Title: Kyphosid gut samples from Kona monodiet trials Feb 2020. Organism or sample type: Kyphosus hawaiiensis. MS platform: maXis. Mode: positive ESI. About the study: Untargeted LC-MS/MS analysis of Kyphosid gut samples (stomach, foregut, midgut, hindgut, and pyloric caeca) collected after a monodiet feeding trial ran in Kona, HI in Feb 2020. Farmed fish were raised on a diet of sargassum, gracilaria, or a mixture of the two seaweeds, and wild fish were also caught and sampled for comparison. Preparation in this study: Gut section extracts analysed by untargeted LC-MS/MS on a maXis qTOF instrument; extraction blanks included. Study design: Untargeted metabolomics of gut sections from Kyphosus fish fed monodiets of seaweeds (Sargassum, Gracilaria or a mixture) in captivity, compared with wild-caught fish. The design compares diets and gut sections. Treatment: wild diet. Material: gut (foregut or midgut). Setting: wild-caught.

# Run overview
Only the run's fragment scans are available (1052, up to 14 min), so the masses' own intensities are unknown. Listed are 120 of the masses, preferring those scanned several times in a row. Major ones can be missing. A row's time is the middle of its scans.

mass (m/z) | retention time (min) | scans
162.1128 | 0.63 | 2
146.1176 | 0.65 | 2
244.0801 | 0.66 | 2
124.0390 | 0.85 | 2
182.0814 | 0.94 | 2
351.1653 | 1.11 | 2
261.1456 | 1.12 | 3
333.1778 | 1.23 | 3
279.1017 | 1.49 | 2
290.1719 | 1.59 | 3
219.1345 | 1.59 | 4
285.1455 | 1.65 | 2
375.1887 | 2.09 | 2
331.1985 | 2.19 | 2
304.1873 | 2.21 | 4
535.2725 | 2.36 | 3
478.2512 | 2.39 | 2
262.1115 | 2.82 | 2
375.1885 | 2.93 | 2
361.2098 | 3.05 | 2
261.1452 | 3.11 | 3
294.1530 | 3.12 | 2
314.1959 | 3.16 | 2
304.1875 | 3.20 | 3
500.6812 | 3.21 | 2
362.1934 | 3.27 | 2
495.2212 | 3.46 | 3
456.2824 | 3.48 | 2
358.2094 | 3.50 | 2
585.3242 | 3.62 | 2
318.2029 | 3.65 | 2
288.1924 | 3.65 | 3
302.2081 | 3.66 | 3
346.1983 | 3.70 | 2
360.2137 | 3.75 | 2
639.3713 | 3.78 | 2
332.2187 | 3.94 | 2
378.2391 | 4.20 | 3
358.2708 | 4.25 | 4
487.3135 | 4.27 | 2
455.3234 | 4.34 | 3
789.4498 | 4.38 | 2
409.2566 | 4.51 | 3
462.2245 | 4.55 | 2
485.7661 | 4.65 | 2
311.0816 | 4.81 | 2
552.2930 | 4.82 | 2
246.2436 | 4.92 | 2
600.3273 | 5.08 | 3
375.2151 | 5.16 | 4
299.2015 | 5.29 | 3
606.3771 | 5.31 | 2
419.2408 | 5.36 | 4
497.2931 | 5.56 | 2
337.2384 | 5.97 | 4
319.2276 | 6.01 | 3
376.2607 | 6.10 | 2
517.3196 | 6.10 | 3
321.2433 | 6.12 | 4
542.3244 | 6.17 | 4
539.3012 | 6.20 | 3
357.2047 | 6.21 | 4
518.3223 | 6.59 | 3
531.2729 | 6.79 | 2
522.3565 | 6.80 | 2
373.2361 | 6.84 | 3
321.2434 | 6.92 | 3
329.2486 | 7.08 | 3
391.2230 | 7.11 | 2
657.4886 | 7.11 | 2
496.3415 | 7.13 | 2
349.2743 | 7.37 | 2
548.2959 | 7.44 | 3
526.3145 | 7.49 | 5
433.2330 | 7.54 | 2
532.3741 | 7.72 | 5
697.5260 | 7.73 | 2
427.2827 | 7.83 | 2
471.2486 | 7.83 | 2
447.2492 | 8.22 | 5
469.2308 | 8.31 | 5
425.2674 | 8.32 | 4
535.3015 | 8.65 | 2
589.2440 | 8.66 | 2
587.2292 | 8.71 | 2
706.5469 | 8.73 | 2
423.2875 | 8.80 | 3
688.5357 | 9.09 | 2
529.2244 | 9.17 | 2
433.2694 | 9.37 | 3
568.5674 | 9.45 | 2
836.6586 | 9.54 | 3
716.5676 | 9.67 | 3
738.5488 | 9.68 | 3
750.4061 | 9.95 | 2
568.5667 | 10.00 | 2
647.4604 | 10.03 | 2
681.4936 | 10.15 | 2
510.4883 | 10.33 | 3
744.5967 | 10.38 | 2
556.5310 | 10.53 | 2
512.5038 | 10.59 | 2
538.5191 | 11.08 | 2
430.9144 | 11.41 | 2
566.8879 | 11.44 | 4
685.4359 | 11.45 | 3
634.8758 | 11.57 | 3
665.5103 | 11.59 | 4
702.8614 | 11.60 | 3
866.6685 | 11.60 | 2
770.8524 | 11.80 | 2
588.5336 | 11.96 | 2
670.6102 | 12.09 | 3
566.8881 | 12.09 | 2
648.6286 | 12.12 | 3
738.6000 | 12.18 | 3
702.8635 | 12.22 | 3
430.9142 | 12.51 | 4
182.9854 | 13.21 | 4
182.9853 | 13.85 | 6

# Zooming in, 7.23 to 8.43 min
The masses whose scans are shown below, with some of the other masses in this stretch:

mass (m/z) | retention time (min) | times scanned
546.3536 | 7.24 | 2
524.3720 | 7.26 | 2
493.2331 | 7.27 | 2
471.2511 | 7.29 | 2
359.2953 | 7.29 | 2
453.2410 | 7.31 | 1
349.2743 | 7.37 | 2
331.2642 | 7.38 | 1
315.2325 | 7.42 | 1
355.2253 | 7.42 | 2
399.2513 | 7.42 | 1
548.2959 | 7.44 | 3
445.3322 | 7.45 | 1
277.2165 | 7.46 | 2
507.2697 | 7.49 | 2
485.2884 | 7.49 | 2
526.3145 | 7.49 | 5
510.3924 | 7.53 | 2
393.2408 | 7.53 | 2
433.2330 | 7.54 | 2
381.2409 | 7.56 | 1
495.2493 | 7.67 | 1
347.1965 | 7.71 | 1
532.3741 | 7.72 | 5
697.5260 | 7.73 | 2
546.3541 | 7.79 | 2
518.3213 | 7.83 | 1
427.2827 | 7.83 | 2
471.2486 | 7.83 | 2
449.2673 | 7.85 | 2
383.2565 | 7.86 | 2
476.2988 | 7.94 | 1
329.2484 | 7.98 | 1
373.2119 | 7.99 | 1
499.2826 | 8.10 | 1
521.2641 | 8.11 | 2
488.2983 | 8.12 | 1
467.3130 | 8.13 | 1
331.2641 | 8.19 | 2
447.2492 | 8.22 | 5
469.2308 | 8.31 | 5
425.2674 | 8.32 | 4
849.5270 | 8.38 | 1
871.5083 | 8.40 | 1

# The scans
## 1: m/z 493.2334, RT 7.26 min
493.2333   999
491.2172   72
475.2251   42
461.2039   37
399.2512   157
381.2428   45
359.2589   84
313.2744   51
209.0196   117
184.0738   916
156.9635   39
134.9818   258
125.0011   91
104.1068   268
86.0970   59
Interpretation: Fragments with one fitting formula: 104.1068 C5H14NO+, 86.0970 C5H12N+.

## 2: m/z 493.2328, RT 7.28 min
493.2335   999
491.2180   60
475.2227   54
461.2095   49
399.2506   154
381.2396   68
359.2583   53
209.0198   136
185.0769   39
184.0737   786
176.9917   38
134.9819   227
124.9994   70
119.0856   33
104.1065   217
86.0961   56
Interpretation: Fragments with one fitting formula: 104.1065 C5H14NO+, 86.0961 C5H12N+.

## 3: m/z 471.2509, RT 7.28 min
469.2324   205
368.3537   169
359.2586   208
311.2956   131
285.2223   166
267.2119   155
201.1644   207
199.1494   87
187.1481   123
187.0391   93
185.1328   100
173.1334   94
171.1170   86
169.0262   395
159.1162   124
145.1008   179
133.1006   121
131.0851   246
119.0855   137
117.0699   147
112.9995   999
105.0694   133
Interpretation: Fragments with one fitting formula: 171.1170 C13H15+, 159.1162 C12H15+, 145.1008 C11H13+, 133.1006 C10H13+, 131.0851 C10H11+, 119.0855 C9H11+, 117.0699 C9H9+, 105.0694 C8H9+.

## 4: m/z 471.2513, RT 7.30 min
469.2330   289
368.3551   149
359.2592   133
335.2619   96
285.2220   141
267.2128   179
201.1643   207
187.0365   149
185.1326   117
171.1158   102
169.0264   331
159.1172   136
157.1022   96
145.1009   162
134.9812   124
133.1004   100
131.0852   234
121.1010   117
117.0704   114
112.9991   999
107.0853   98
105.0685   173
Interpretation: Fragments with one fitting formula: 171.1158 C13H15+, 159.1172 C12H15+, 145.1009 C11H13+, 133.1004 C10H13+, 131.0852 C10H11+, 121.1010 C9H13+, 117.0704 C9H9+, 107.0853 C8H11+.

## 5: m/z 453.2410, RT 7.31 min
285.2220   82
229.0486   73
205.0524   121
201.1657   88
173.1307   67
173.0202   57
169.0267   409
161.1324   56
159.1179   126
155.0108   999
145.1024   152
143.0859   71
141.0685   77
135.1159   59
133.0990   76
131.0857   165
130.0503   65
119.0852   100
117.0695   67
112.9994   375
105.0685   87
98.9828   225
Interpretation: Fragments with one fitting formula: 161.1324 C12H17+, 143.0859 C11H11+, 135.1159 C10H15+, 131.0857 C10H11+, 130.0503 C5H8NO3+, 119.0852 C9H11+, 117.0695 C9H9+.

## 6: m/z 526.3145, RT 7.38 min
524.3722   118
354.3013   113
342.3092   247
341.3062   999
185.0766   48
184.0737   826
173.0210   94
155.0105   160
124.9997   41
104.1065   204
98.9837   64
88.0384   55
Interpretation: Ion formula C24H49NO9P+; adduct and structure open.

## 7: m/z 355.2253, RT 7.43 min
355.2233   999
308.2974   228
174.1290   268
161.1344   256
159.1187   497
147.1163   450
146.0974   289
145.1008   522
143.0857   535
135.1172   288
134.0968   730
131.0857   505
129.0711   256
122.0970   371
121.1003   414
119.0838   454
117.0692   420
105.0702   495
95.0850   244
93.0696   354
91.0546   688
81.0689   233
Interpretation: Fragments with one fitting formula: 147.1163 C11H15+, 145.1008 C11H13+, 143.0857 C11H11+, 135.1172 C10H15+, 134.0968 C9H12N+, 131.0857 C10H11+, 122.0970 C8H12N+, 121.1003 C9H13+, 117.0692 C9H9+, 105.0702 C8H9+, 95.0850 C7H11+, 93.0696 C7H9+, 91.0546 C7H7+, 81.0689 C6H9+.

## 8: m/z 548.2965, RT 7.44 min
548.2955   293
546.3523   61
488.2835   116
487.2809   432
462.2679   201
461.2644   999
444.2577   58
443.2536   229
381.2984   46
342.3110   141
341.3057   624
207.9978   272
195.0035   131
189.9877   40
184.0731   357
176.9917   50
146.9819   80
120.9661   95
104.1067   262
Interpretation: Tentatively the lipid LPS 18:0 (C24H48NO9P, [M+Na]+). Estimated probability 0.64.
Annotated peaks: m/z 548.2955 C24H48NNaO9P+ precursor; m/z 487.2809 C23H45NaO7P+ (CH3NO2 lost); m/z 341.3057 C21H41O3+; m/z 207.9978 C3H8NNaO6P+; m/z 195.0035 C3H9NaO6P+; m/z 189.9877 C3H6NNaO5P+; m/z 176.9917 C3H7NaO5P+; m/z 146.9819 C2H5NaO4P+; m/z 104.1067 C5H14NO+

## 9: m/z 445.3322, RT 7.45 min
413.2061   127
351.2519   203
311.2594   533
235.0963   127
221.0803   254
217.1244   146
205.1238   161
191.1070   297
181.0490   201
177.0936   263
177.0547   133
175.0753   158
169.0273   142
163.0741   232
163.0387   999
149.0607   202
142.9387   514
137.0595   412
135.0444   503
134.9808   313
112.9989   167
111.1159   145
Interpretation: Fragments with one fitting formula: 111.1159 C8H15+.

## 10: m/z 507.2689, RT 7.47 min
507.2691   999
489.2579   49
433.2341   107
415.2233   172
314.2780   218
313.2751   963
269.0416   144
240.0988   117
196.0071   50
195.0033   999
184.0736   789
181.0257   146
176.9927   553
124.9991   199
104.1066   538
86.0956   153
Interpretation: Fragments with one fitting formula: 104.1066 C5H14NO+, 86.0956 C5H12N+.

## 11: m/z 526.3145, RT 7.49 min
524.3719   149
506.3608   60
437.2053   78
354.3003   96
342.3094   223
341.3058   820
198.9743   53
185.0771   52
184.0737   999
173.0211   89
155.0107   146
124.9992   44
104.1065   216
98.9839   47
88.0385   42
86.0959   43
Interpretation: Comes out with scan 8, and the two masses fit one molecule, C24H48NO9P, as [M+Na]+ there and [M+H]+ here. Tentatively the lipid LPS 18:0 (C24H48NO9P, [M+H]+). Estimated probability 0.58.
Annotated peaks: m/z 354.3003 C21H40NO3+; m/z 341.3058 C21H41O3+; m/z 184.0737 C5H15NO4P+; m/z 173.0211 C3H10O6P+; m/z 155.0107 C3H8O5P+; m/z 124.9992 C2H6O4P+; m/z 104.1065 C5H14NO+; m/z 98.9839 H4O4P+; m/z 88.0385 C3H6NO2+; m/z 86.0959 C5H12N+

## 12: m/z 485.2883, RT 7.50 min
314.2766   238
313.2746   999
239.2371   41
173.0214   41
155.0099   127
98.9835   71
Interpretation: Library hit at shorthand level: LPG 16:0 | C22H45O9P | [M+H]+. The spectrum gives chain length, not branching or attachment site.
Annotated peaks: m/z 313.2746 C19H37O3+; m/z 239.2371 C16H31O+; m/z 173.0214 C3H10O6P+; m/z 155.0099 C3H8O5P+

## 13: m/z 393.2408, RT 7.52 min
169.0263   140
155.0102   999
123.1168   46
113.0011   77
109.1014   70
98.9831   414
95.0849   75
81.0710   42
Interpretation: Ion formula C19H38O6P+; adduct and structure open. Estimated probability 0.99. Likely class: Glycerophospholipids.
Annotated peaks: m/z 169.0263 C4H10O5P+; m/z 155.0102 C3H8O5P+; m/z 123.1168 C9H15+; m/z 109.1014 C8H13+; m/z 98.9831 H4O4P+; m/z 95.0849 C7H11+

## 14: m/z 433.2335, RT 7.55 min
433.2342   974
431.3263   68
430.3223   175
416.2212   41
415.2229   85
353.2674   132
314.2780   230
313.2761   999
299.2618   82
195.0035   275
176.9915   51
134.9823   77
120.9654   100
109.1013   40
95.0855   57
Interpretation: Ion formula C19H39NaO7P+; adduct and structure open.

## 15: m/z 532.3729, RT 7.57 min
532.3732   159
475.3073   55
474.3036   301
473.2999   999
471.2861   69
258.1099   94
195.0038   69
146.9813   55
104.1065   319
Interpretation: Probably LPC O-18:0, C26H56NO6P, as [M+Na]+. Estimated probability 0.79.
Annotated peaks: m/z 532.3732 C26H56NNaO6P+ precursor; m/z 473.2999 C23H47NaO6P+ (C3H9N lost); m/z 146.9813 C2H5NaO4P+; m/z 104.1065 C5H14NO+

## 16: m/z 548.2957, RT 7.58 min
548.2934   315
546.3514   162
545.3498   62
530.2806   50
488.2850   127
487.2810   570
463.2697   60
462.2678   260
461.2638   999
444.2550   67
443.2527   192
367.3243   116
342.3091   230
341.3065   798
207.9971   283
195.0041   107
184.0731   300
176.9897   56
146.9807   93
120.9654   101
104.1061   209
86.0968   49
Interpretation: Tentatively the lipid LPS 18:0 (C24H48NO9P, [M+Na]+). Estimated probability 0.64.
Annotated peaks: m/z 548.2934 C24H48NNaO9P+ precursor; m/z 530.2806 C24H46NNaO8P+ (H2O lost); m/z 487.2810 C23H45NaO7P+ (CH3NO2 lost); m/z 207.9971 C3H8NNaO6P+; m/z 146.9807 C2H5NaO4P+; m/z 104.1061 C5H14NO+; m/z 86.0968 C5H12N+

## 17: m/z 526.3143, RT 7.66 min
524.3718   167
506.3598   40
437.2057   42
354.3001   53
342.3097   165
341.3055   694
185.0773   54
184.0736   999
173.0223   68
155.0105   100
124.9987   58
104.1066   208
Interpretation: This mass peaks at the same time as that of scan 8, and the two masses fit one molecule, C24H48NO9P, as [M+Na]+ there and [M+H]+ here. Tentatively the lipid LPS 18:0 (C24H48NO9P, [M+H]+). Estimated probability 0.58.
Annotated peaks: m/z 354.3001 C21H40NO3+; m/z 341.3055 C21H41O3+; m/z 184.0736 C5H15NO4P+; m/z 155.0105 C3H8O5P+; m/z 124.9987 C2H6O4P+; m/z 104.1066 C5H14NO+

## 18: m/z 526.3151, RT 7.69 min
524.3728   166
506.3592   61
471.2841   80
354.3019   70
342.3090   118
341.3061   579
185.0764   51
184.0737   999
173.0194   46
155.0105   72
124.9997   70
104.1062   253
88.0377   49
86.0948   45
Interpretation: This mass peaks at the same time as that of scan 8, and together they fit one molecule, C24H48NO9P, as [M+Na]+ there and [M+H]+ here. Tentatively the lipid LPS 18:0 (C24H48NO9P, [M+H]+). Estimated probability 0.57.
Annotated peaks: m/z 341.3061 C21H41O3+; m/z 184.0737 C5H15NO4P+; m/z 173.0194 C3H10O6P+; m/z 155.0105 C3H8O5P+; m/z 124.9997 C2H6O4P+; m/z 104.1062 C5H14NO+

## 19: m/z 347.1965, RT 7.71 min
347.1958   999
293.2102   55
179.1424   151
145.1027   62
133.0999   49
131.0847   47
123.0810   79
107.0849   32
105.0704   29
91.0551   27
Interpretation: Fragments with one fitting formula: 133.0999 C10H13+, 131.0847 C10H11+, 123.0810 C8H11O+, 107.0849 C8H11+, 105.0704 C8H9+.

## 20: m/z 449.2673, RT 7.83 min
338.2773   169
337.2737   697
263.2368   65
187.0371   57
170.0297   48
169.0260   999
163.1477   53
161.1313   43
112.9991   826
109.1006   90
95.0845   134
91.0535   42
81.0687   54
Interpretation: Tentatively CCCCCC=CCC=CCCCCCCCC(=O)OCC(O)COP(=O)(O)OC or a related isomer (C22H41O7P, [M+H]+). Estimated probability 0.57.
Annotated peaks: m/z 337.2737 C21H37O3+; m/z 263.2368 C18H31O+; m/z 187.0371 C4H12O6P+; m/z 169.0260 C4H10O5P+; m/z 163.1477 C12H19+; m/z 161.1313 C12H17+; m/z 112.9991 CH6O4P+; m/z 109.1006 C8H13+; m/z 95.0845 C7H11+; m/z 91.0535 C7H7+; m/z 81.0687 C6H9+

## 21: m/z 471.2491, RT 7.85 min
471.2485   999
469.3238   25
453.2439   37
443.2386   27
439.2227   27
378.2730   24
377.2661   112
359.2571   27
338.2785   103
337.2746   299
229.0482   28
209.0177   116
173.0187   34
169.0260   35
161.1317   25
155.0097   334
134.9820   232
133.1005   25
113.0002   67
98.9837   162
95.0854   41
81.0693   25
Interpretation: Comes out with scan 20, and together they fit one molecule, C22H41O7P, as [M+H]+ there and [M+Na]+ here. Tentatively CCCCCC=CCC=CCCCCCCCC(=O)OCC(O)COP(=O)(O)OC or a related isomer (C22H41O7P, [M+Na]+). Estimated probability 0.58.
Annotated peaks: m/z 471.2485 C22H41NaO7P+ precursor; m/z 439.2227 C21H37NaO6P+ (CH4O lost); m/z 377.2661 C21H38NaO4+ (CH3O3P lost); m/z 337.2746 C21H37O3+; m/z 209.0177 C4H11NaO6P+; m/z 161.1317 C12H17+; m/z 134.9820 CH5NaO4P+; m/z 133.1005 C10H13+; m/z 95.0854 C7H11+; m/z 81.0693 C6H9+

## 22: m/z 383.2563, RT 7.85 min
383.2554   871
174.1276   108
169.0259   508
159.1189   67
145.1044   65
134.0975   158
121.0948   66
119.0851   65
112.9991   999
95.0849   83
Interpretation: Ion C18H40O6P+, likely [M+H]+ of C18H39O6P; structure open. Estimated probability 0.88.
Annotated peaks: m/z 383.2554 C18H40O6P+ precursor; m/z 169.0259 C4H10O5P+; m/z 119.0851 C9H11+; m/z 112.9991 CH6O4P+; m/z 95.0849 C7H11+
Possible structures for C18H39O6P [M+H]+ (probability): CCCCCCCCCCCCCCOCC(O)COP(=O)(O)OC (in silico) (19%); none of these (81%)

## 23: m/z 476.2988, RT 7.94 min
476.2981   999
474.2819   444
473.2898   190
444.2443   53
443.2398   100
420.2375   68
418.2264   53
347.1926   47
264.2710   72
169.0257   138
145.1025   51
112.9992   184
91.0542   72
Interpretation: Best ion formula, uncertain: C25H43NNaO6+.

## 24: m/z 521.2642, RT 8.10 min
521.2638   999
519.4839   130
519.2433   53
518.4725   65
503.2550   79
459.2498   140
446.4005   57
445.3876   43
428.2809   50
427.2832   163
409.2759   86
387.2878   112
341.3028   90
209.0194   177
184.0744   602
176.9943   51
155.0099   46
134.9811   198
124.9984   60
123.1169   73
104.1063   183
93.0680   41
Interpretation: Fragments with one fitting formula: 123.1169 C9H15+, 104.1063 C5H14NO+.

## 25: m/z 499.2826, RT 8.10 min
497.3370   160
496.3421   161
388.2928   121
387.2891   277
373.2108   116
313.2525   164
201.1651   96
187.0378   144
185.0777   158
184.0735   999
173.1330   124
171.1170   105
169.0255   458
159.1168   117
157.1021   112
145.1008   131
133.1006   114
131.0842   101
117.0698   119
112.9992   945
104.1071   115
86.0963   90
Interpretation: Fragments with one fitting formula: 173.1330 C13H17+, 171.1170 C13H15+, 159.1168 C12H15+, 145.1008 C11H13+, 133.1006 C10H13+, 117.0698 C9H9+, 104.1071 C5H14NO+, 86.0963 C5H12N+.

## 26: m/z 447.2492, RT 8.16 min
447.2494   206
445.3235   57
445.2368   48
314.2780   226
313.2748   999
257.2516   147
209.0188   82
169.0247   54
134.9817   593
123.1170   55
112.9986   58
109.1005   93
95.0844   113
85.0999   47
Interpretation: Ion formula C20H41NaO7P+; adduct and structure open. A better scan would help confirm this.

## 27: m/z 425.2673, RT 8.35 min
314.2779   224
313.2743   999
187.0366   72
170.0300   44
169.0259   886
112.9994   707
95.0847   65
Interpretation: Tentatively CCCCCCCCCCCCCCCC(=O)OCC(O)COP(=O)(O)OC or a related isomer (C20H41O7P, [M+H]+). Estimated probability 0.62.
Annotated peaks: m/z 313.2743 C19H37O3+; m/z 187.0366 C4H12O6P+; m/z 169.0259 C4H10O5P+; m/z 112.9994 CH6O4P+; m/z 95.0847 C7H11+

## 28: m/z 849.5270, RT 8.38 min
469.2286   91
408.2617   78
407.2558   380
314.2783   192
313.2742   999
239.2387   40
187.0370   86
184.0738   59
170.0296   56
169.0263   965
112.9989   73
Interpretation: Elutes with scan 27, and the two masses fit one molecule, C20H41O7P, as [M+H]+ there and [2M+H]+ here. That would make the ion C40H83O14P2+.
Annotated peaks: m/z 313.2742 C19H37O3+; m/z 187.0370 C4H12O6P+; m/z 169.0263 C4H10O5P+; m/z 112.9989 CH6O4P+

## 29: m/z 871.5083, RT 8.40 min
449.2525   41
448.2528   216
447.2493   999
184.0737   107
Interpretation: Appears at about the same time as scan 27, and the two masses fit one molecule, C20H41O7P, as [M+H]+ there and [2M+Na]+ here. So this ion is probably C40H82NaO14P2+.

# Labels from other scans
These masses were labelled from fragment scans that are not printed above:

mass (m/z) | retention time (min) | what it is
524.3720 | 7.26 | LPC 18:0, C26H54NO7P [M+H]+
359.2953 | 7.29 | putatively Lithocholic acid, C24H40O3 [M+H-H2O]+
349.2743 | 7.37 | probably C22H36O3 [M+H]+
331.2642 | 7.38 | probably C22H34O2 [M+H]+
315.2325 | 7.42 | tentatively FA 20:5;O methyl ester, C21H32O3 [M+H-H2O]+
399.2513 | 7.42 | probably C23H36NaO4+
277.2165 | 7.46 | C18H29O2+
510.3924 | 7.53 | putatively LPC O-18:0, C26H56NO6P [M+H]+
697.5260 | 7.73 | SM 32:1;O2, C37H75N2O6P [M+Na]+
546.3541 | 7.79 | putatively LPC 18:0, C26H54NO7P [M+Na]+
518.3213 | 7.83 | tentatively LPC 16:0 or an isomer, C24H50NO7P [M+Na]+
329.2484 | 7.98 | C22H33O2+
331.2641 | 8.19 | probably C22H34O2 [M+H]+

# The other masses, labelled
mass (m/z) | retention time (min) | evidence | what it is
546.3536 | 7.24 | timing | probably [M+Na]+ of the molecule that gives 524.3720 (LPC 18:0)
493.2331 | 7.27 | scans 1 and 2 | no label
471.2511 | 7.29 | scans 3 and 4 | no label
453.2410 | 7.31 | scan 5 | no label
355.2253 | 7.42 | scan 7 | no label
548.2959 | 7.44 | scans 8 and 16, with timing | probably [M+Na]+ of the molecule that gives 526.3145 (tentatively LPS 18:0)
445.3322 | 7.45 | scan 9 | no label
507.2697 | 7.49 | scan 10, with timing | probably [M+Na]+ of the molecule that gives 485.2884 (putatively LPG 16:0)
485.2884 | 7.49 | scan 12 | putatively LPG 16:0, C22H45O9P [M+H]+
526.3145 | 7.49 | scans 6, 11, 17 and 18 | tentatively LPS 18:0, C24H48NO9P [M+H]+
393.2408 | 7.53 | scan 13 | C19H38O6P+
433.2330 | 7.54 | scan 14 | probably C19H39NaO7P+
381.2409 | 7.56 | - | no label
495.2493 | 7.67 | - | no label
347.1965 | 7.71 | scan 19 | no label
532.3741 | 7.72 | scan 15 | likely LPC O-18:0, C26H56NO6P [M+Na]+
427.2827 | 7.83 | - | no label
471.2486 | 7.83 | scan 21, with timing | probably [M+Na]+ of the molecule that gives 449.2673 (tentatively CCCCCC=CCC=CCCCCCCCC(=O)OCC(O)COP(=O)(O)OC or an isomer)
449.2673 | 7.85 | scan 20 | tentatively CCCCCC=CCC=CCCCCCCCC(=O)OCC(O)COP(=O)(O)OC or an isomer, C22H41O7P [M+H]+
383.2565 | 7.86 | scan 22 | probably C18H39O6P [M+H]+
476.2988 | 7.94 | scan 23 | tentatively C25H43NNaO6+
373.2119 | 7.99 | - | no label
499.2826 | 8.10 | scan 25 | no label
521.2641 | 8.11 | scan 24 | no label
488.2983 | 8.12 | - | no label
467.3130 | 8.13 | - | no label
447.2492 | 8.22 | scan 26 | probably C20H41NaO7P+
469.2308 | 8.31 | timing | probably [M+2Na-H]+ of the molecule that gives 425.2674 (tentatively CCCCCCCCCCCCCCCC(=O)OCC(O)COP(=O)(O)OC or an isomer)
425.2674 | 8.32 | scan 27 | tentatively CCCCCCCCCCCCCCCC(=O)OCC(O)COP(=O)(O)OC or an isomer, C20H41O7P [M+H]+
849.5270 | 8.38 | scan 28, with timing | probably [2M+H]+ of the molecule that gives 425.2674 (tentatively CCCCCCCCCCCCCCCC(=O)OCC(O)COP(=O)(O)OC or an isomer)
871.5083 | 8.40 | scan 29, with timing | probably [2M+Na]+ of the molecule that gives 425.2674 (tentatively CCCCCCCCCCCCCCCC(=O)OCC(O)COP(=O)(O)OC or an isomer)

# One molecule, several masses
- At 7.26 min, 2 masses probably come from one molecule, LPC 18:0 (C26H54NO7P): 524.3720 [M+H]+ and 546.3536 [M+Na]+.
- At 7.49 min, 2 masses probably come from one molecule, putatively LPG 16:0 (C22H45O9P): 485.2884 [M+H]+ and 507.2697 [M+Na]+.
- At 7.49 min, 2 masses probably come from one molecule, tentatively LPS 18:0 (C24H48NO9P): 526.3145 [M+H]+ and 548.2959 [M+Na]+.
- At 7.85 min, 2 masses probably come from one molecule, tentatively CCCCCC=CCC=CCCCCCCCC(=O)OCC(O)COP(=O)(O)OC or an isomer (C22H41O7P): 449.2673 [M+H]+ and 471.2486 [M+Na]+.
- At 8.32 min, 4 masses probably come from one molecule, tentatively CCCCCCCCCCCCCCCC(=O)OCC(O)COP(=O)(O)OC or an isomer (C20H41O7P): 425.2674 [M+H]+, 469.2308 [M+2Na-H]+, 849.5270 [2M+H]+ and 871.5083 [2M+Na]+.